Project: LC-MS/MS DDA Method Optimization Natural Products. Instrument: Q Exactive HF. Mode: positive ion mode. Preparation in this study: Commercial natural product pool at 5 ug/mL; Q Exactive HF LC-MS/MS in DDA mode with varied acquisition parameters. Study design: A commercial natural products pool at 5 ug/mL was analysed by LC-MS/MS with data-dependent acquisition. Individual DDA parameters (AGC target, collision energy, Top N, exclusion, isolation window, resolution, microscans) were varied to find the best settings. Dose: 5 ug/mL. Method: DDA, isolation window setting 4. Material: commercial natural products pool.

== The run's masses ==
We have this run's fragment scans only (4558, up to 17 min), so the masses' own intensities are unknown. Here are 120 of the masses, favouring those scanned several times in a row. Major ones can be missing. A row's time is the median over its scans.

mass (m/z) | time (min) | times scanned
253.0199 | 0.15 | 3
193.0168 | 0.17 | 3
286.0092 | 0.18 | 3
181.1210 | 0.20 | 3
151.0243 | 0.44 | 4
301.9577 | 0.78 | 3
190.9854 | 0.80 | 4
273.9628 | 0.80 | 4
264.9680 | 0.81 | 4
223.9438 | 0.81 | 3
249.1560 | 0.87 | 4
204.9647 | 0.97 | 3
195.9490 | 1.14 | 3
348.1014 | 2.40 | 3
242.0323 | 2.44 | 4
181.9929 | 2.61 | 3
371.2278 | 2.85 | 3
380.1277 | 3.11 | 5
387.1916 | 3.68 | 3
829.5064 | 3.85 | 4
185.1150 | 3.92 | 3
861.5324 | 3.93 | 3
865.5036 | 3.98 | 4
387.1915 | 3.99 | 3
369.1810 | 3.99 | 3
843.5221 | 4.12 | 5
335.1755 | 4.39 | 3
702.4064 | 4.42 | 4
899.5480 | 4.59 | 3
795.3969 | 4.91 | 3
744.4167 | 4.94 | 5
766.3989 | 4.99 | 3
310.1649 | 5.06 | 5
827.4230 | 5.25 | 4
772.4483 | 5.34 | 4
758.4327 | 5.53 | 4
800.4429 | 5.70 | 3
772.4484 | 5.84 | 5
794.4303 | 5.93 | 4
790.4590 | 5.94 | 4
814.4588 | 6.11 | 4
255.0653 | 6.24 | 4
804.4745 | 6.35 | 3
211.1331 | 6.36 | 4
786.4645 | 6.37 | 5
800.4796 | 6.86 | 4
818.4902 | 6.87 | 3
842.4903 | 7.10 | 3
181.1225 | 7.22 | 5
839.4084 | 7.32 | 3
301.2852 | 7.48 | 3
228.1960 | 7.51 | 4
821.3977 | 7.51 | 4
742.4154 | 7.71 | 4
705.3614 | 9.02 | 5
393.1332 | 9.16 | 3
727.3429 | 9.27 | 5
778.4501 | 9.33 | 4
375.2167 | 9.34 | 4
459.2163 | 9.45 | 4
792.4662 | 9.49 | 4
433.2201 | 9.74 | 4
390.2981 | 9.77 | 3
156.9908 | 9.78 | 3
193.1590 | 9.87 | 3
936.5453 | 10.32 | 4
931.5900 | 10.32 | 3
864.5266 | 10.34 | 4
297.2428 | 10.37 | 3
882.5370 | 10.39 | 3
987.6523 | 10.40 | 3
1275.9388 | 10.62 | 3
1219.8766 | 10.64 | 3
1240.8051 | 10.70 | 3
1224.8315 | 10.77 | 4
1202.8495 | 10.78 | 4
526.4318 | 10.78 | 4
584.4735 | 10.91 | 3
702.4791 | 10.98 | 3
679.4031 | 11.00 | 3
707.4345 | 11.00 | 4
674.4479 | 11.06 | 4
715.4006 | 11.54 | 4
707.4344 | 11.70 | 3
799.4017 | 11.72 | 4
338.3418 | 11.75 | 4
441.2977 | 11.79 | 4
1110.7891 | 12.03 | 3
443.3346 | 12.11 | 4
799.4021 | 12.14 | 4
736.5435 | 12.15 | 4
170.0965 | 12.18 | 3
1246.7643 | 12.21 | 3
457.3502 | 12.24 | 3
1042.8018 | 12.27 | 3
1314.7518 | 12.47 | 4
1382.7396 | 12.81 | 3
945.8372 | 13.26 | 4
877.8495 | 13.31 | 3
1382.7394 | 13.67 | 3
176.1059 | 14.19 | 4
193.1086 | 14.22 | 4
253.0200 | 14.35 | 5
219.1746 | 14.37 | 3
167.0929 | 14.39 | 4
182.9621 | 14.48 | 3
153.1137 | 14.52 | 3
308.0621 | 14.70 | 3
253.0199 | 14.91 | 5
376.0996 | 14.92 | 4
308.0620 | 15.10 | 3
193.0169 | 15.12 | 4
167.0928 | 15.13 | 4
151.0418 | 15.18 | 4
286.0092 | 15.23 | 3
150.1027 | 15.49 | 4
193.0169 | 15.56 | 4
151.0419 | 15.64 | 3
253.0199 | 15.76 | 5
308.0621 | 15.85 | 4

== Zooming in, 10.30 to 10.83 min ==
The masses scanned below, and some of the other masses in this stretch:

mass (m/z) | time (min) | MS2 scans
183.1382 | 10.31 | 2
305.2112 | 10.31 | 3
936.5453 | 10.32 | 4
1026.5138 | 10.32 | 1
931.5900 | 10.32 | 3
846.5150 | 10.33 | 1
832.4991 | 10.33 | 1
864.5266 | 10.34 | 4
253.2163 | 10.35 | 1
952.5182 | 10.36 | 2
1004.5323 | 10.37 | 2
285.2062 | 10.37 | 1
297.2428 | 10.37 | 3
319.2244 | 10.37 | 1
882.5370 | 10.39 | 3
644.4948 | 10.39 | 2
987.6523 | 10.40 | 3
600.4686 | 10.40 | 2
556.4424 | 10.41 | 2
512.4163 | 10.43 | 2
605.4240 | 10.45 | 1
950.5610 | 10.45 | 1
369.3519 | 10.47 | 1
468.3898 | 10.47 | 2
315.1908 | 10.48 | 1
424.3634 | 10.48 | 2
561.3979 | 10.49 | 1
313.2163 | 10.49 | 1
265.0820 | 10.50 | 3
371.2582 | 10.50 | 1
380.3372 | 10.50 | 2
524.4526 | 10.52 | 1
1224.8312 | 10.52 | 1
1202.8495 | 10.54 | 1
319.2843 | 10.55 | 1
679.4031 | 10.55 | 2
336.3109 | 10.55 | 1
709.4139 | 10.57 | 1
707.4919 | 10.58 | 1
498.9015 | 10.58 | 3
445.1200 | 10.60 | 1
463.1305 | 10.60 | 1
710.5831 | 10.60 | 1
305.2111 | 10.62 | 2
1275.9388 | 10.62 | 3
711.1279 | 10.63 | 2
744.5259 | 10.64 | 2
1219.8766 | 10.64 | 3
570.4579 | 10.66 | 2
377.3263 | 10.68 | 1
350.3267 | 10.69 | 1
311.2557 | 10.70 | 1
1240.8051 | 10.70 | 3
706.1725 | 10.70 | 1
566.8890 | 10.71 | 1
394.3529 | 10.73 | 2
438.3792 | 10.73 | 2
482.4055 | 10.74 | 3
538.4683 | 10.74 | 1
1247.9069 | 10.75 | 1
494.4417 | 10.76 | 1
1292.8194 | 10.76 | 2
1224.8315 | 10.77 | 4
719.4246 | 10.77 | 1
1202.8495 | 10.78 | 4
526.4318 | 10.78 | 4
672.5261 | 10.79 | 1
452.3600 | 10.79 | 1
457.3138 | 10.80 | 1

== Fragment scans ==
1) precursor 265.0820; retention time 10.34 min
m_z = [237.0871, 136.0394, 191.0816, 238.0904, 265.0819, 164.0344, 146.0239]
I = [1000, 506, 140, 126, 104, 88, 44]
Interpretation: The ion is C12H13N2O5+. May be an in-source fragment. Estimated probability 0.99.
Annotated peaks: 136.0394 = C7H6NO2+; 164.0344 = C8H6NO3+; 191.0816 = C10H11N2O2+ loss of C2H2O3; 237.0871 = C11H13N2O4+ loss of CO; 265.0819 = precursor

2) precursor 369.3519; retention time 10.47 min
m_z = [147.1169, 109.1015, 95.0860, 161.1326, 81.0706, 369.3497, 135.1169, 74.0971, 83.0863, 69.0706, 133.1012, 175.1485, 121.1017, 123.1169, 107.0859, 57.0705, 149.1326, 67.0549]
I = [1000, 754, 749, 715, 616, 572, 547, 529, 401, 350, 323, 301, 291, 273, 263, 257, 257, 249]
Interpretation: Low-mass fragments fit 161.1326 C12H17+, 149.1326 C11H17+, 147.1169 C11H15+, 135.1169 C10H15+, 133.1012 C10H13+, 123.1169 C9H15+, 121.1017 C9H13+, 109.1015 C8H13+, 107.0859 C8H11+, 95.0860 C7H11+.

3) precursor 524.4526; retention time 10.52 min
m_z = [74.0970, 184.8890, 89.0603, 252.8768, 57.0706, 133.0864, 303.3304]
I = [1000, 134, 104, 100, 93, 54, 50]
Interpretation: Low-mass fragments fit 133.0864 C6H13O3+, 89.0603 C4H9O2+.

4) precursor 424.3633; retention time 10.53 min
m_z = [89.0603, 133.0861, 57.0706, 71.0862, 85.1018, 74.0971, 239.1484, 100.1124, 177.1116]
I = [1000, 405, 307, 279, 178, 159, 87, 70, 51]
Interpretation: Tentatively Laureth-5, CCCCCCCCCCCCOCCOCCOCCOCCOCCO or a related isomer (C22H46O6, [M+NH4]+). Estimated probability 0.68. Likely class: Organooxygen compounds.
Annotated peaks: 57.0706 = C4H9+; 71.0862 = C5H11+; 85.1018 = C6H13+; 239.1484 = C10H23O6+

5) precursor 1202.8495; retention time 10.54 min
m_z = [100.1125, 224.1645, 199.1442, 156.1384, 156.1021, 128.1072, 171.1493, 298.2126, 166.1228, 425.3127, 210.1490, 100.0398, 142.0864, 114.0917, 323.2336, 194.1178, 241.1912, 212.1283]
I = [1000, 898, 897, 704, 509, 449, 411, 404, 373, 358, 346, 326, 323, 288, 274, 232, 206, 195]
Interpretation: Likely formula C62H111N11O12 ([M+H]+, ion C62H112N11O12+). Estimated probability 1.00. Likely class: Peptidomimetics.
Annotated peaks: 100.0398 = C4H6NO2+; 100.1125 = C6H14N+; 114.0917 = C6H12NO+; 128.1072 = C7H14NO+; 142.0864 = C7H12NO2+; 156.1021 = C8H14NO2+; 156.1384 = C9H18NO+; 166.1228 = C10H16NO+; 171.1493 = C9H19N2O+; 194.1178 = C11H16NO2+; 199.1442 = C10H19N2O2+; 210.1490 = C12H20NO2+; 212.1283 = C11H18NO3+; 224.1645 = C13H22NO2+; 241.1912 = C13H25N2O2+; 298.2126 = C15H28N3O3+; 323.2336 = C18H31N2O3+

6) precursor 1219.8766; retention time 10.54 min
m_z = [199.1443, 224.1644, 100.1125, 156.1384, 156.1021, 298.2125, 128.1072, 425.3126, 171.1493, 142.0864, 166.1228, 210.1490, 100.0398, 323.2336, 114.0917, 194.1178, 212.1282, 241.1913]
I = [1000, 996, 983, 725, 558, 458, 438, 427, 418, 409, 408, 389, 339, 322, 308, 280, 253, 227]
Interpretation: Likely formula C62H111N11O12 ([M+NH4]+, ion C62H115N12O12+). Estimated probability 1.00. Likely class: Peptidomimetics.
Annotated peaks: 100.0398 = C4H6NO2+; 100.1125 = C6H14N+; 114.0917 = C6H12NO+; 128.1072 = C7H14NO+; 142.0864 = C7H12NO2+; 156.1021 = C8H14NO2+; 156.1384 = C9H18NO+; 166.1228 = C10H16NO+; 171.1493 = C9H19N2O+; 194.1178 = C11H16NO2+; 199.1443 = C10H19N2O2+; 210.1490 = C12H20NO2+; 212.1282 = C11H18NO3+; 224.1644 = C13H22NO2+; 241.1913 = C13H25N2O2+; 298.2125 = C15H28N3O3+; 323.2336 = C18H31N2O3+

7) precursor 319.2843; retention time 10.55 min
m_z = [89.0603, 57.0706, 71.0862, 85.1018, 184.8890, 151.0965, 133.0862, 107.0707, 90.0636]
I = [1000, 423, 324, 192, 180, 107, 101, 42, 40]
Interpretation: [M+H]+ of Triethylene Glycol Monododecyl Ether (C18H38O4); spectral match. CCCCCCCCCCCCOCCOCCOCCO Chain isomers are possible.
Annotated peaks: 57.0706 = C4H9+; 71.0862 = C5H11+; 85.1018 = C6H13+; 107.0707 = C4H11O3+; 151.0965 = C6H15O4+

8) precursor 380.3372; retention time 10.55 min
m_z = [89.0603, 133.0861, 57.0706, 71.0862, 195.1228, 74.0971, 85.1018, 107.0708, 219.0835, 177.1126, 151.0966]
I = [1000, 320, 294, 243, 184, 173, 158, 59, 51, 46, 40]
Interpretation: Likely 3,6,9,12-Tetraoxatetracosan-1-ol, CCCCCCCCCCCCOCCOCCOCCOCCO or a close isomer (C20H42O5, [M+NH4]+). Estimated probability 0.80. Likely class: Organooxygen compounds.
Annotated peaks: 57.0706 = C4H9+; 71.0862 = C5H11+; 85.1018 = C6H13+; 107.0708 = C4H11O3+; 151.0966 = C6H15O4+; 195.1228 = C8H19O5+

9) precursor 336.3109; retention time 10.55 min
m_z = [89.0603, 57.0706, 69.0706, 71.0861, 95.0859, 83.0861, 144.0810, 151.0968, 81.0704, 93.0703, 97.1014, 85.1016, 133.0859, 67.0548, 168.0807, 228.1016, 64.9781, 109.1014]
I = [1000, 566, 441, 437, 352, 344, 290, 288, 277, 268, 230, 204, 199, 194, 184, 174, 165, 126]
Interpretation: Appears at about the same time as scan 7, and together they fit one molecule, C18H38O4, as [M+H]+ there and [M+NH4]+ here. Likely Triethylene Glycol Monododecyl Ether, CCCCCCCCCCCCOCCOCCOCCO or a close isomer (C18H38O4, [M+NH4]+). A better scan would help confirm this. Estimated probability 0.73.
Annotated peaks: 57.0706 = C4H9+; 67.0548 = C5H7+; 69.0706 = C5H9+; 71.0861 = C5H11+; 81.0704 = C6H9+; 83.0861 = C6H11+; 85.1016 = C6H13+; 93.0703 = C7H9+; 95.0859 = C7H11+; 97.1014 = C7H13+; 109.1014 = C8H13+; 151.0968 = C6H15O4+

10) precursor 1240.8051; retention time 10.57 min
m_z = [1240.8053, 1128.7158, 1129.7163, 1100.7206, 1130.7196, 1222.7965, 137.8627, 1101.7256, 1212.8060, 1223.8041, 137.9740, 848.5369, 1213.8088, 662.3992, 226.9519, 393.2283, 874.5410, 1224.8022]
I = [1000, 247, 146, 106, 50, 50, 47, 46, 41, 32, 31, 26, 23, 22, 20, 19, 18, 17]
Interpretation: Comes out with scan 6, and together they fit one molecule, C62H111N11O12, as [M+NH4]+ there and [M+K]+ here. So this ion is probably C62H111KN11O12+.
Annotated peaks: 1100.7206 = C54H99KN11O10+; 1128.7158 = C55H99KN11O11+; 1129.7163 = C59H98KN10O9+; 1222.7965 = C62H109KN11O11+ loss of H2O; 1223.8041 = C62H110KN11O11+•; 1240.8053 = precursor

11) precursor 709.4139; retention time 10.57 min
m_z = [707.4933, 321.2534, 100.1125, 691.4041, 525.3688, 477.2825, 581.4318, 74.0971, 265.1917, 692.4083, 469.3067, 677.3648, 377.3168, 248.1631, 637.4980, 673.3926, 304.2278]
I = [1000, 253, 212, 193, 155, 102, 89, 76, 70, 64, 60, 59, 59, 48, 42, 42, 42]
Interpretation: Tentative composition C36H62NaO12+. A better scan would help confirm this.

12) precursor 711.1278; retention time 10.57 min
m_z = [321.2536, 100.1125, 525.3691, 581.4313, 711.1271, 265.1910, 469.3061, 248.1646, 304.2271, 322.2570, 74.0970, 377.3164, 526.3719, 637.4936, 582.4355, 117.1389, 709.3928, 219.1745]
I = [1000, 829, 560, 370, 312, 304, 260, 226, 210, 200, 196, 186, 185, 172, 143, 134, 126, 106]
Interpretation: Low-mass fragments fit 117.1389 C6H17N2+, 100.1125 C6H14N+.

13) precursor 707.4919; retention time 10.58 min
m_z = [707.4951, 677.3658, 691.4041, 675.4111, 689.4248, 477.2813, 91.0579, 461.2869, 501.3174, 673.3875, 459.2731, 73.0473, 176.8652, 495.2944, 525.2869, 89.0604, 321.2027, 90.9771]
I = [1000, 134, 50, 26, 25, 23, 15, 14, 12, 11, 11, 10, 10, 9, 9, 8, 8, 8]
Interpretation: Tentative composition C35H72NaO12+. Another ion of the same compound would help confirm this.

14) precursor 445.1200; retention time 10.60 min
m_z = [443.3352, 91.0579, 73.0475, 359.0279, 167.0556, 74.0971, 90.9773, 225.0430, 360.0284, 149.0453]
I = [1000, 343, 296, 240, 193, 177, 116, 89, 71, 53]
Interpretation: Reads as siloxane background ion. Estimated probability 0.58.

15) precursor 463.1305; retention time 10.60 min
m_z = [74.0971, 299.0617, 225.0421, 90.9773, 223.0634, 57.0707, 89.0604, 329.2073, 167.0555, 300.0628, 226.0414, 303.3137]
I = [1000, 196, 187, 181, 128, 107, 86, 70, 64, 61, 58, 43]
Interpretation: Reads as siloxane background ion. Estimated probability 0.90.

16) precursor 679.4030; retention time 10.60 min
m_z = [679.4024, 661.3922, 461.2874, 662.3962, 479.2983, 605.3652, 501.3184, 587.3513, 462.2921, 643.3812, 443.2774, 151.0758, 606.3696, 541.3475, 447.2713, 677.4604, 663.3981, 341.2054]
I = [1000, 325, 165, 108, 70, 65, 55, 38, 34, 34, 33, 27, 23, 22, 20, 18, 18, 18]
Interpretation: Tentatively CCC1(C2OC(C3OC(O)(CO)C(C)CC3C)CC2C)CCC(C2(C)CCC3(CC(O)C(C)C(C(C)C(O)C(C)C(=O)O)O3)O2)O1 or a related isomer (C35H60O11, [M+Na]+). Estimated probability 0.52. Likely class: Fatty Acyls.
Structure candidates for C35H60O11 [M+Na]+, most likely first: 0.34 CCC1(C2OC(C3OC(O)(CO)C(C)CC3C)CC2C)CCC(C2(C)CCC3(CC(O)C(C)C(C(C)C(O)C(C)C(=O)O)O3)O2)O1; 0.04 CCC1(C2OC(C3OC(O)(CO)C(C)CC3C)CC2C)CCC(C2(C)CCC3(CC(O)C(C)C(C(C)C(O)CCC(=O)O)O3)O2)O1; 0.04 CCC1(C2CCC(C)(C3OC(C4OC(O)(CO)C(C)CC4C)CC3C)O2)CCC2(CC(O)C(C)C(C(C)C(O)C(C)C(=O)O)O2)O1 (in silico); 0.04 Monensin B, COC(C(C)C(=O)O)C(C)C1OC2(CCC(C)(C3CCC(C)(C4OC(C5OC(O)(CO)C(C)CC5C)CC4C)O3)O2)CC(O)C1C; 0.54 other
Annotated peaks: 151.0758 = C9H11O2+; 443.2774 = C25H40NaO5+; 447.2713 = C24H40NaO6+; 461.2874 = C25H42NaO6+; 479.2983 = C25H44NaO7+; 501.3184 = C28H46NaO6+; 605.3652 = C32H54NaO9+ loss of C3H6O2; 661.3922 = C35H58NaO10+ loss of H2O; 679.4024 = precursor

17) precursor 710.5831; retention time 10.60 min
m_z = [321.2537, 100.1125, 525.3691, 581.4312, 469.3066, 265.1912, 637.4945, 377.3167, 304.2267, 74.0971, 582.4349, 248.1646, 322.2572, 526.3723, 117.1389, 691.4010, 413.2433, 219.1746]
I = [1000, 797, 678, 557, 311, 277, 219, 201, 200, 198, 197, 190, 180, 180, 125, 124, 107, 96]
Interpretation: Low-mass fragments fit 117.1389 C6H17N2+, 100.1125 C6H14N+.

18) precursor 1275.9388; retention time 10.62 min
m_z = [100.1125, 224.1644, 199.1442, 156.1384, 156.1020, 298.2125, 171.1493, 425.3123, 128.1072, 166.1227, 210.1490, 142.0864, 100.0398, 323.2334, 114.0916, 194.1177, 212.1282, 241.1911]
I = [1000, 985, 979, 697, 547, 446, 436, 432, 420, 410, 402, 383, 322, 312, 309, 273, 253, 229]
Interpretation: The ion is C66H123N12O12+. Estimated probability 0.91.
Annotated peaks: 100.0398 = C4H6NO2+; 100.1125 = C6H14N+; 114.0916 = C6H12NO+; 128.1072 = C7H14NO+; 142.0864 = C7H12NO2+; 156.1020 = C8H14NO2+; 156.1384 = C9H18NO+; 166.1227 = C10H16NO+; 171.1493 = C9H19N2O+; 194.1177 = C11H16NO2+; 199.1442 = C10H19N2O2+; 210.1490 = C12H20NO2+; 212.1282 = C11H18NO3+; 224.1644 = C13H22NO2+; 241.1911 = C13H25N2O2+; 298.2125 = C15H28N3O3+; 323.2334 = C18H31N2O3+

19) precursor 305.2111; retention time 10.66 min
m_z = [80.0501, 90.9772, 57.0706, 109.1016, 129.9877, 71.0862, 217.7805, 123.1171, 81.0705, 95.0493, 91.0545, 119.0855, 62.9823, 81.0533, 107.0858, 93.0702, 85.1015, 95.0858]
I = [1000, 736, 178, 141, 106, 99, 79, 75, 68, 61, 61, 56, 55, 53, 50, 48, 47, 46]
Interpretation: Likely formula C19H28O3 ([M+H]+, ion C19H29O3+).

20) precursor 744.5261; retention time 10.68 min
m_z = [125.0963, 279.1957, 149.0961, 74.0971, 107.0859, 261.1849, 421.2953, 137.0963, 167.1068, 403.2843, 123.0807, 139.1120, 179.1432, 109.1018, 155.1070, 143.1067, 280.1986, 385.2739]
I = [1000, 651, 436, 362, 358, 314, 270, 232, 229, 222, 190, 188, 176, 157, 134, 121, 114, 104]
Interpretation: The ion is C40H74NO11+. Estimated probability 0.99.
Annotated peaks: 107.0859 = C8H11+; 109.1018 = C8H13+; 123.0807 = C8H11O+; 125.0963 = C8H13O+; 137.0963 = C9H13O+; 139.1120 = C9H15O+; 143.1067 = C8H15O2+; 149.0961 = C10H13O+; 155.1070 = C9H15O2+; 167.1068 = C10H15O2+; 179.1432 = C12H19O+; 261.1849 = C17H25O2+; 279.1957 = C17H27O3+; 385.2739 = C25H37O3+; 403.2843 = C25H39O4+; 421.2953 = C25H41O5+

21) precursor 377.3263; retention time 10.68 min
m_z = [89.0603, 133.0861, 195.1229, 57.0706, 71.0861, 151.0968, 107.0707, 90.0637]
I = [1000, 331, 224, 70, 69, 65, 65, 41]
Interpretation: Tentatively 2-[2-[2-(2-tridecoxyethoxy)ethoxy]ethoxy]ethanol, CCCCCCCCCCCCCOCCOCCOCCOCCO or a related isomer (C21H44O5, [M+H]+). Estimated probability 0.57. Likely class: Organooxygen compounds.
Annotated peaks: 57.0706 = C4H9+; 71.0861 = C5H11+; 107.0707 = C4H11O3+; 151.0968 = C6H15O4+; 195.1229 = C8H19O5+

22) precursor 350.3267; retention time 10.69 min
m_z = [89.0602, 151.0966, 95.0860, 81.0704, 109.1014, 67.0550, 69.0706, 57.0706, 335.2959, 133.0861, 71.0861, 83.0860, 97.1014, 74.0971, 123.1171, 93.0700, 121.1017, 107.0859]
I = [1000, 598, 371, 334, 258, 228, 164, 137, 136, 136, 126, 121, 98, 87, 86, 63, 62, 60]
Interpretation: Tentative composition C19H44NO4+. Estimated probability 0.88.
Annotated peaks: 57.0706 = C4H9+; 67.0550 = C5H7+; 69.0706 = C5H9+; 71.0861 = C5H11+; 81.0704 = C6H9+; 83.0860 = C6H11+; 93.0700 = C7H9+; 95.0860 = C7H11+; 97.1014 = C7H13+; 107.0859 = C8H11+; 109.1014 = C8H13+; 121.1017 = C9H13+; 123.1171 = C9H15+; 151.0966 = C6H15O4+

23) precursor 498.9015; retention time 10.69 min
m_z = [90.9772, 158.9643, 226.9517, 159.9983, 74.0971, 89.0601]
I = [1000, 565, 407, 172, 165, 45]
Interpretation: Reads as salt cluster ion. Estimated probability 0.96.

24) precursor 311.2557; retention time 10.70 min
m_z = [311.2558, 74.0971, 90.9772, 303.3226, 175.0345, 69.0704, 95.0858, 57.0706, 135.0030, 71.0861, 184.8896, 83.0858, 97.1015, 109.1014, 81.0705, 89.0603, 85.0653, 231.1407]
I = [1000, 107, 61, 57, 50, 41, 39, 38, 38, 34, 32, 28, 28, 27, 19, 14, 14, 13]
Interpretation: Low-mass fragments fit 109.1014 C8H13+, 97.1015 C7H13+, 95.0858 C7H11+, 89.0603 C4H9O2+, 85.0653 C5H9O+, 83.0858 C6H11+, 81.0705 C6H9+, 71.0861 C5H11+, 69.0704 C5H9+.

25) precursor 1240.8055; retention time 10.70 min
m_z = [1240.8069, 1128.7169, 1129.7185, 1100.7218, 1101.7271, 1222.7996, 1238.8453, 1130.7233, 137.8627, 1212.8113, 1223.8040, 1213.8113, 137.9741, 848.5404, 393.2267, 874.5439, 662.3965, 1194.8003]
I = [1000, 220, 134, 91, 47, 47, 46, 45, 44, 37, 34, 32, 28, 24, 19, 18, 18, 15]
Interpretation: Appears at about the same time as scan 6, and together they fit one molecule, C62H111N11O12, as [M+NH4]+ there and [M+K]+ here. The ion is then C62H111KN11O12+.
Annotated peaks: 1100.7218 = C54H99KN11O10+; 1101.7271 = C56H97N10O12+; 1128.7169 = C55H99KN11O11+; 1129.7185 = C59H98KN10O9+; 1194.8003 = C61H109KN11O10+ loss of CH2O2; 1212.8113 = C61H111KN11O11+ loss of CO; 1223.8040 = C62H110KN11O11+•; 1240.8069 = precursor

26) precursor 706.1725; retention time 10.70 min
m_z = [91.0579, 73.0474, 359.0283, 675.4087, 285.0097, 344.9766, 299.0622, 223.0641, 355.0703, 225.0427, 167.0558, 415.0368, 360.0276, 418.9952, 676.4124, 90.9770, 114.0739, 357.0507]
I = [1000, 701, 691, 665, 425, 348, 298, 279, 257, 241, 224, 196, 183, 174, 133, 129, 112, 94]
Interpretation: Reads as siloxane background ion. Estimated probability 0.95.

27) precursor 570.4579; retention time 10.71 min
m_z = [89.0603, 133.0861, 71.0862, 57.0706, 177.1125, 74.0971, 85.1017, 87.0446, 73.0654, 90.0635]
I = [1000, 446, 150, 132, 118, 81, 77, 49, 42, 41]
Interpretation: Likely formula C29H60O9 ([M+NH4]+, ion C29H64NO9+). Estimated probability 0.93.
Structure candidates for C29H60O9 [M+NH4]+, most likely first: 0.26 CCCCCCCCCCCC(C)OCCOCCOCCOCCOCCOCCOCCOCCO; 0.14 CCCCCCCCCCCCCOCCOCCOCCOCCOCCOCCOCCOCCO; 0.04 CCCCCCCCCCC(CC)OCCOCCOCCOCCOCCOCCOCCOCCO (in silico); 0.03 CCCCCCC(CCCCCC)OCCOCCOCCOCCOCCOCCOCCOCCO (in silico); 0.53 other
Annotated peaks: 57.0706 = C4H9+; 71.0862 = C5H11+; 73.0654 = C4H9O+; 85.1017 = C6H13+; 87.0446 = C4H7O2+; 89.0603 = C4H9O2+; 133.0861 = C6H13O3+; 177.1125 = C8H17O4+

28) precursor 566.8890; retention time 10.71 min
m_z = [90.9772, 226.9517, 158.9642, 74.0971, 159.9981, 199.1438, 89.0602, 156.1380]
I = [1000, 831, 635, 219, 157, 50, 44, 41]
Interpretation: Reads as salt cluster ion. Estimated probability 0.80.

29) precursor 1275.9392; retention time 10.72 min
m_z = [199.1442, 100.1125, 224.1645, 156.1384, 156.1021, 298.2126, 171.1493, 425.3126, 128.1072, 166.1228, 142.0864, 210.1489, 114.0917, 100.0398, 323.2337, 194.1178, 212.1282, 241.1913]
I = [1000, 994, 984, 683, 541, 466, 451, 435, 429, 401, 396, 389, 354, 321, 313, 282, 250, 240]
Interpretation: The ion is C66H123N12O12+. Estimated probability 0.91.
Annotated peaks: 100.0398 = C4H6NO2+; 100.1125 = C6H14N+; 114.0917 = C6H12NO+; 128.1072 = C7H14NO+; 142.0864 = C7H12NO2+; 156.1021 = C8H14NO2+; 156.1384 = C9H18NO+; 166.1228 = C10H16NO+; 171.1493 = C9H19N2O+; 194.1178 = C11H16NO2+; 199.1442 = C10H19N2O2+; 210.1489 = C12H20NO2+; 212.1282 = C11H18NO3+; 224.1645 = C13H22NO2+; 241.1913 = C13H25N2O2+; 298.2126 = C15H28N3O3+; 323.2337 = C18H31N2O3+

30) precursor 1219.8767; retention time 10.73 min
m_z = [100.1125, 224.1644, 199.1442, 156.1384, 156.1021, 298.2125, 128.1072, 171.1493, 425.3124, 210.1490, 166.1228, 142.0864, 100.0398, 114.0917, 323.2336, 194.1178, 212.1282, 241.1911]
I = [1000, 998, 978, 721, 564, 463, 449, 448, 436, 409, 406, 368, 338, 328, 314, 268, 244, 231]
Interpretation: Likely formula C62H111N11O12 ([M+NH4]+, ion C62H115N12O12+). Estimated probability 1.00. Likely class: Peptidomimetics.
Annotated peaks: 100.0398 = C4H6NO2+; 100.1125 = C6H14N+; 114.0917 = C6H12NO+; 128.1072 = C7H14NO+; 142.0864 = C7H12NO2+; 156.1021 = C8H14NO2+; 156.1384 = C9H18NO+; 166.1228 = C10H16NO+; 171.1493 = C9H19N2O+; 194.1178 = C11H16NO2+; 199.1442 = C10H19N2O2+; 210.1490 = C12H20NO2+; 212.1282 = C11H18NO3+; 224.1644 = C13H22NO2+; 241.1911 = C13H25N2O2+; 298.2125 = C15H28N3O3+; 323.2336 = C18H31N2O3+

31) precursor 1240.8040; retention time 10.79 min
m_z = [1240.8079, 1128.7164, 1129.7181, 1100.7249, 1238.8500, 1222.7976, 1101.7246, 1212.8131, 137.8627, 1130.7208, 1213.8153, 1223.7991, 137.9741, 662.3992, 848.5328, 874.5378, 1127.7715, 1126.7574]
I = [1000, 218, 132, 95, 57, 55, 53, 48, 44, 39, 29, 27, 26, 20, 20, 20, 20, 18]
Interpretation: This mass peaks at the same time as that of scan 6, and together they fit one molecule, C62H111N11O12, as [M+NH4]+ there and [M+K]+ here. So this ion is probably C62H111KN11O12+.
Annotated peaks: 1101.7246 = C60H100KN7O9+•; 1126.7574 = C53H105KN11O12+; 1128.7164 = C55H99KN11O11+; 1129.7181 = C59H98KN10O9+; 1212.8131 = C61H111KN11O11+ loss of CO; 1222.7976 = C62H109KN11O11+ loss of H2O; 1240.8079 = precursor

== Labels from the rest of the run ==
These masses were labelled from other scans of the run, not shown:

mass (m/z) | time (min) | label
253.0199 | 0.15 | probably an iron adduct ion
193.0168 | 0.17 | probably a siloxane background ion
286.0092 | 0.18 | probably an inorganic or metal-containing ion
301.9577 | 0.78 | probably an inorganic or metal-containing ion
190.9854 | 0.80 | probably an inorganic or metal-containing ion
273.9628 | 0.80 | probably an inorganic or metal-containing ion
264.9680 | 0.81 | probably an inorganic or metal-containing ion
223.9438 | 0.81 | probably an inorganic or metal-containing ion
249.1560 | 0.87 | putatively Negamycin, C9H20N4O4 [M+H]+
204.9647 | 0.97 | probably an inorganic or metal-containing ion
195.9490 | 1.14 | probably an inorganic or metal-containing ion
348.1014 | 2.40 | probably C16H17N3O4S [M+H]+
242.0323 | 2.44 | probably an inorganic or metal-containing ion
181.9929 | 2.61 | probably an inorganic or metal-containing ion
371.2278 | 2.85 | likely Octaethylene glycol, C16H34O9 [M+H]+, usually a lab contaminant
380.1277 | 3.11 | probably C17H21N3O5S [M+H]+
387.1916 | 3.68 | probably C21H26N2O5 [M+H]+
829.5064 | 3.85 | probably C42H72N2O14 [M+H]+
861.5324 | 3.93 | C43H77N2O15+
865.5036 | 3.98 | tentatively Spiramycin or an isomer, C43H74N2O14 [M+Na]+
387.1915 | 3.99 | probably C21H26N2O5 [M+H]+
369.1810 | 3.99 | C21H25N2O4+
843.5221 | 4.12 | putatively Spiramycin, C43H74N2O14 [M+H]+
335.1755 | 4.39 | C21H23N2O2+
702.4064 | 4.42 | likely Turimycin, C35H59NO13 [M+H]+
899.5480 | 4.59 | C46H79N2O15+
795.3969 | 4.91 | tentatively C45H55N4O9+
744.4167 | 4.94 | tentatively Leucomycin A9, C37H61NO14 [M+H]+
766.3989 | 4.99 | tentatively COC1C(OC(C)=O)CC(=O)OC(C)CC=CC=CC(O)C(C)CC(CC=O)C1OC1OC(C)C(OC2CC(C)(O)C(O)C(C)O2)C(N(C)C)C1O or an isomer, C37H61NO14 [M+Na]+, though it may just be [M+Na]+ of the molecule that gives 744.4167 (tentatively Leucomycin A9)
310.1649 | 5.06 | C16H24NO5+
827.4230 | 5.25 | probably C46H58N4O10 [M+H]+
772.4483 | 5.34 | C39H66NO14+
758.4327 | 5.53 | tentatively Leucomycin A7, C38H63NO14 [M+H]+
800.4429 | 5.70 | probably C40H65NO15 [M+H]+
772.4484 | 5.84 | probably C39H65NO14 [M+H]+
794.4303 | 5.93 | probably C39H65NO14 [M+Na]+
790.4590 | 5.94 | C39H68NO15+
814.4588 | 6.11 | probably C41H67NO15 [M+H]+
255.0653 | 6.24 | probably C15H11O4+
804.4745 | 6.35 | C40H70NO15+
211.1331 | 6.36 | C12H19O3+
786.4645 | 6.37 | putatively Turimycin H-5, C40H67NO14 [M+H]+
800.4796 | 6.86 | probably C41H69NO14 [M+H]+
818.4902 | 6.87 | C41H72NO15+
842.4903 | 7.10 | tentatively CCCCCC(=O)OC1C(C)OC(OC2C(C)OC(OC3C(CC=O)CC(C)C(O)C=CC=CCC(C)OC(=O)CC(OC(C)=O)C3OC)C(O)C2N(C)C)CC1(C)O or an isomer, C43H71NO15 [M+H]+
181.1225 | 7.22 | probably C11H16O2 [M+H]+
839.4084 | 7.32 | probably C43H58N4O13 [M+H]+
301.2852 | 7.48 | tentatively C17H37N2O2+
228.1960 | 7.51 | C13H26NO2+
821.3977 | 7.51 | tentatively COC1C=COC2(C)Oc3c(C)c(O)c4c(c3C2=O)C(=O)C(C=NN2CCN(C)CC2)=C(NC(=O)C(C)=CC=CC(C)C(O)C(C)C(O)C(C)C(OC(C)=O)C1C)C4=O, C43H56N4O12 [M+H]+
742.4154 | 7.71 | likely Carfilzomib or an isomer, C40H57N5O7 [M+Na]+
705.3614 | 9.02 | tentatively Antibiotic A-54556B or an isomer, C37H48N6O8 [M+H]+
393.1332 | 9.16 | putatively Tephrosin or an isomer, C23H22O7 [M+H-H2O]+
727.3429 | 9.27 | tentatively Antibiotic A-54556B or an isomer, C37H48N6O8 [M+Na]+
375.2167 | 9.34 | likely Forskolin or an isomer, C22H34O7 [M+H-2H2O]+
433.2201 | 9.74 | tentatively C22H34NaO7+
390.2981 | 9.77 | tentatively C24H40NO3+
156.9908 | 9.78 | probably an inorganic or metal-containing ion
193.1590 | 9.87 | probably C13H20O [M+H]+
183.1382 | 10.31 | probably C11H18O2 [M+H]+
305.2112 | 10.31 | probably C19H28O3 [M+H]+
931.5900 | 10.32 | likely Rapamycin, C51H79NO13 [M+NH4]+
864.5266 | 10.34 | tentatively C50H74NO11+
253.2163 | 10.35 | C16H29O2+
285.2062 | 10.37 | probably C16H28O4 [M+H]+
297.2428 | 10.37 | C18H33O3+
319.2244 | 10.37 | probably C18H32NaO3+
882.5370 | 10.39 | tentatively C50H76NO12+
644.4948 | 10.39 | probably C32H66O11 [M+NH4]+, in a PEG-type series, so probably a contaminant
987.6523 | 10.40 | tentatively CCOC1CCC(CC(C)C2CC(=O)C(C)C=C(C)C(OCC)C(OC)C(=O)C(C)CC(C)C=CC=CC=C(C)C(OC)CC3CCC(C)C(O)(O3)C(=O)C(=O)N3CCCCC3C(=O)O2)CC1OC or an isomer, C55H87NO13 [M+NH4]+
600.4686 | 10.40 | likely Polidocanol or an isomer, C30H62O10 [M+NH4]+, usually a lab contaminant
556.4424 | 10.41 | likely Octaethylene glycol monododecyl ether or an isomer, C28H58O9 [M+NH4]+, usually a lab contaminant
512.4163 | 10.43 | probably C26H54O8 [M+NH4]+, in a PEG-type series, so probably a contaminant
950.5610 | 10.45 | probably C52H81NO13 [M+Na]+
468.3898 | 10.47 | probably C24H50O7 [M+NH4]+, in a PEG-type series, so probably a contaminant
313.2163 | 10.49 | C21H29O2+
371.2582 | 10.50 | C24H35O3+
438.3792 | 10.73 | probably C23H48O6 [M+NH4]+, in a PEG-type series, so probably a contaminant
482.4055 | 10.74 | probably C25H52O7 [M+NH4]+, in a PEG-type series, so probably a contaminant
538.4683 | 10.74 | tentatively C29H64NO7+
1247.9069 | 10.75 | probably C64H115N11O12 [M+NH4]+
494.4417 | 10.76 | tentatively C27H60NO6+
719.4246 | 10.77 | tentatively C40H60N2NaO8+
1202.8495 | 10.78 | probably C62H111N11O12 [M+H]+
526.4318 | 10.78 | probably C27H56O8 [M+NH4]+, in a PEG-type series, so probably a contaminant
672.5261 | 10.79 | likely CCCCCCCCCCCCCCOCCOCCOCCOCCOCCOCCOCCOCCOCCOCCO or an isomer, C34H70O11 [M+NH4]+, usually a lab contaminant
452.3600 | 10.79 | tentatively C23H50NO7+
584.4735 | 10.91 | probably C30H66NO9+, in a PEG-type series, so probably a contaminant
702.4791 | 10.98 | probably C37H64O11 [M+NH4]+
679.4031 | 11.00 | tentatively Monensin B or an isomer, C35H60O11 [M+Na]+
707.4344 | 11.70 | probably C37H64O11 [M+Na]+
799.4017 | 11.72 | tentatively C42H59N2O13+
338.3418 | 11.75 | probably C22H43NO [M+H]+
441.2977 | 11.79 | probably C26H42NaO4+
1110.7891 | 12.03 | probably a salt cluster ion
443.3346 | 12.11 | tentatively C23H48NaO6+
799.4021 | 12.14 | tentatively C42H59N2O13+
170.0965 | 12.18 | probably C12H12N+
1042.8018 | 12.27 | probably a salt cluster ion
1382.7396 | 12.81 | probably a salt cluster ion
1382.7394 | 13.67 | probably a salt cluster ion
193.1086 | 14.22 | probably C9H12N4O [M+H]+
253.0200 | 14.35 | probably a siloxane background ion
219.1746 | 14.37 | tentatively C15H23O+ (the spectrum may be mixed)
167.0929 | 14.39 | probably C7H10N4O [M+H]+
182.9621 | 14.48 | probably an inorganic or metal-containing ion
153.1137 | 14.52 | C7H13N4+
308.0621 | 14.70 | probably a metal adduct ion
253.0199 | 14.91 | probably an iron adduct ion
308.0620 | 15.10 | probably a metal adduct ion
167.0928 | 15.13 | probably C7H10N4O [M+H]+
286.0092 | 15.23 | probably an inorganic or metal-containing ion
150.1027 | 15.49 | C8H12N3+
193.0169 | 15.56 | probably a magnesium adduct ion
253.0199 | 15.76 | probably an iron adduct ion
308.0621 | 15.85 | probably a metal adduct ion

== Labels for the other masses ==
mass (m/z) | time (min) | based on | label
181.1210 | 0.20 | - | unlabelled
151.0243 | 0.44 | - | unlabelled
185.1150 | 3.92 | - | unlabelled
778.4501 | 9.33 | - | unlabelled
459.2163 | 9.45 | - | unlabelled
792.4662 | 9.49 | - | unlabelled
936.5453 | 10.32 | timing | probably [M+Na]+ of the molecule that gives 931.5900 (likely Rapamycin)
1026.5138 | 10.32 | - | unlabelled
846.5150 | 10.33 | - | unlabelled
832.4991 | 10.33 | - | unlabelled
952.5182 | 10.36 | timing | probably [M+K]+ of the molecule that gives 931.5900 (likely Rapamycin)
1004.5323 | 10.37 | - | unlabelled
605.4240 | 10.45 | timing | probably [M+Na]+ of the molecule that gives 600.4686 (likely Polidocanol or an isomer), usually a lab contaminant
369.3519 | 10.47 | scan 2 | unlabelled
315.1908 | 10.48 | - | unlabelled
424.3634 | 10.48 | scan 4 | tentatively Laureth-5 or an isomer, C22H46O6 [M+NH4]+, usually a lab contaminant
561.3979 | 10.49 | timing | probably [M+Na]+ of the molecule that gives 556.4424 (likely Octaethylene glycol monododecyl ether or an isomer), usually a lab contaminant
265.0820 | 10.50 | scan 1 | C12H13N2O5+
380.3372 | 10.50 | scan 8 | likely 3,6,9,12-Tetraoxatetracosan-1-ol or an isomer, C20H42O5 [M+NH4]+, usually a lab contaminant
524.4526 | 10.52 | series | likely an ethoxylated polymer, one of a series with steps of C2H4O
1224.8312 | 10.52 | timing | probably [M+Na]+ of the molecule that gives 1202.8495 (C62H111N11O12)
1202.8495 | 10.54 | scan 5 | probably C62H111N11O12 [M+H]+
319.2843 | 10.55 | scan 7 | putatively Triethylene Glycol Monododecyl Ether or an isomer, C18H38O4 [M+H]+, usually a lab contaminant
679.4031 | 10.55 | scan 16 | tentatively CCC1(C2OC(C3OC(O)(CO)C(C)CC3C)CC2C)CCC(C2(C)CCC3(CC(O)C(C)C(C(C)C(O)C(C)C(=O)O)O3)O2)O1 or an isomer, C35H60O11 [M+Na]+
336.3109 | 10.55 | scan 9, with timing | probably [M+NH4]+ of the molecule that gives 319.2843 (putatively Triethylene Glycol Monododecyl Ether or an isomer), usually a lab contaminant
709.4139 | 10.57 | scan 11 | tentatively C36H62NaO12+
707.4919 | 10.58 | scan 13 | tentatively C35H72NaO12+
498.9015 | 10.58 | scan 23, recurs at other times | probably a salt cluster ion (perhaps background, or a peak's tail)
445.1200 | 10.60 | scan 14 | probably a siloxane background ion
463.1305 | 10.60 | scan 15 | probably a siloxane background ion
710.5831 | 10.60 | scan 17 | unlabelled
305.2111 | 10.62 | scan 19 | probably C19H28O3 [M+H]+
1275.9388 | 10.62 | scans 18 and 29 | C66H123N12O12+
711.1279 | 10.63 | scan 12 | unlabelled
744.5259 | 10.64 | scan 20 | C40H74NO11+
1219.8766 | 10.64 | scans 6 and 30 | probably C62H111N11O12 [M+NH4]+
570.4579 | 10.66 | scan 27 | probably C29H60O9 [M+NH4]+, in a PEG-type series, so probably a contaminant
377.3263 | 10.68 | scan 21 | tentatively 2-[2-[2-(2-tridecoxyethoxy)ethoxy]ethoxy]ethanol or an isomer, C21H44O5 [M+H]+, usually a lab contaminant
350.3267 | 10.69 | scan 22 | tentatively C19H44NO4+, in a PEG-type series, so probably a contaminant
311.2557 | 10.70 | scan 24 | unlabelled
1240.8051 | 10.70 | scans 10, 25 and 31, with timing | probably [M+K]+ of the molecule that gives 1219.8766 (C62H111N11O12)
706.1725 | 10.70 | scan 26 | probably a siloxane background ion
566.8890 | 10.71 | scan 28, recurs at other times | probably a salt cluster ion (perhaps background, or a peak's tail)
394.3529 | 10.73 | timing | probably [M+NH4]+ of the molecule that gives 377.3263 (C21H44O5), usually a lab contaminant
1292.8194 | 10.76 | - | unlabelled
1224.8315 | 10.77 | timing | probably [M+Na]+ of the molecule that gives 1202.8495 (C62H111N11O12)
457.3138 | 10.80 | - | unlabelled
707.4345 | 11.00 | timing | probably [M+Na]+ of the molecule that gives 702.4791 (C37H64O11)
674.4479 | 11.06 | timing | probably [M+NH4]+ of the molecule that gives 679.4031 (tentatively Monensin B or an isomer)
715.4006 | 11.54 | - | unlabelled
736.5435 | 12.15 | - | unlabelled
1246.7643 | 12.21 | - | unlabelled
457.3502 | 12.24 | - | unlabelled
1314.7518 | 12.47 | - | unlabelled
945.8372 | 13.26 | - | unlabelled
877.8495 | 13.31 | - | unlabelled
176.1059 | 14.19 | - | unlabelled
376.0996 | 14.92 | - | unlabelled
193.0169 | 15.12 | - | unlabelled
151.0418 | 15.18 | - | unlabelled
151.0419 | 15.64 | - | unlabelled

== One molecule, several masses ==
- At 10.32 min, 3 masses probably come from one molecule, likely Rapamycin (C51H79NO13): 931.5900 [M+NH4]+, 936.5453 [M+Na]+ and 952.5182 [M+K]+.
- At 10.40 min, 2 masses probably come from one molecule, likely Polidocanol or an isomer (C30H62O10), usually a lab contaminant: 600.4686 [M+NH4]+ and 605.4240 [M+Na]+.
- At 10.41 min, 2 masses probably come from one molecule, likely Octaethylene glycol monododecyl ether or an isomer (C28H58O9), usually a lab contaminant: 556.4424 [M+NH4]+ and 561.3979 [M+Na]+.
- At 10.54 min, 2 masses probably come from one molecule, C62H111N11O12: 1202.8495 [M+H]+ and 1224.8312 [M+Na]+.
- At 10.55 min, 2 masses probably come from one molecule, putatively Triethylene Glycol Monododecyl Ether or an isomer (C18H38O4), usually a lab contaminant: 319.2843 [M+H]+ and 336.3109 [M+NH4]+.
- At 10.64 min, 2 masses probably come from one molecule, C62H111N11O12: 1219.8766 [M+NH4]+ and 1240.8051 [M+K]+.
- At 10.68 min, 2 masses probably come from one molecule, tentatively 2-[2-[2-(2-tridecoxyethoxy)ethoxy]ethoxy]ethanol or an isomer (C21H44O5), usually a lab contaminant: 377.3263 [M+H]+ and 394.3529 [M+NH4]+.
- At 10.78 min, 2 masses probably come from one molecule, C62H111N11O12: 1202.8495 [M+H]+ and 1224.8315 [M+Na]+.
- At 10.98 min, 2 masses probably come from one molecule, C37H64O11: 702.4791 [M+NH4]+ and 707.4345 [M+Na]+.
- At 11.00 min, 2 masses probably come from one molecule, tentatively Monensin B or an isomer (C35H60O11): 679.4031 [M+Na]+ and 674.4479 [M+NH4]+.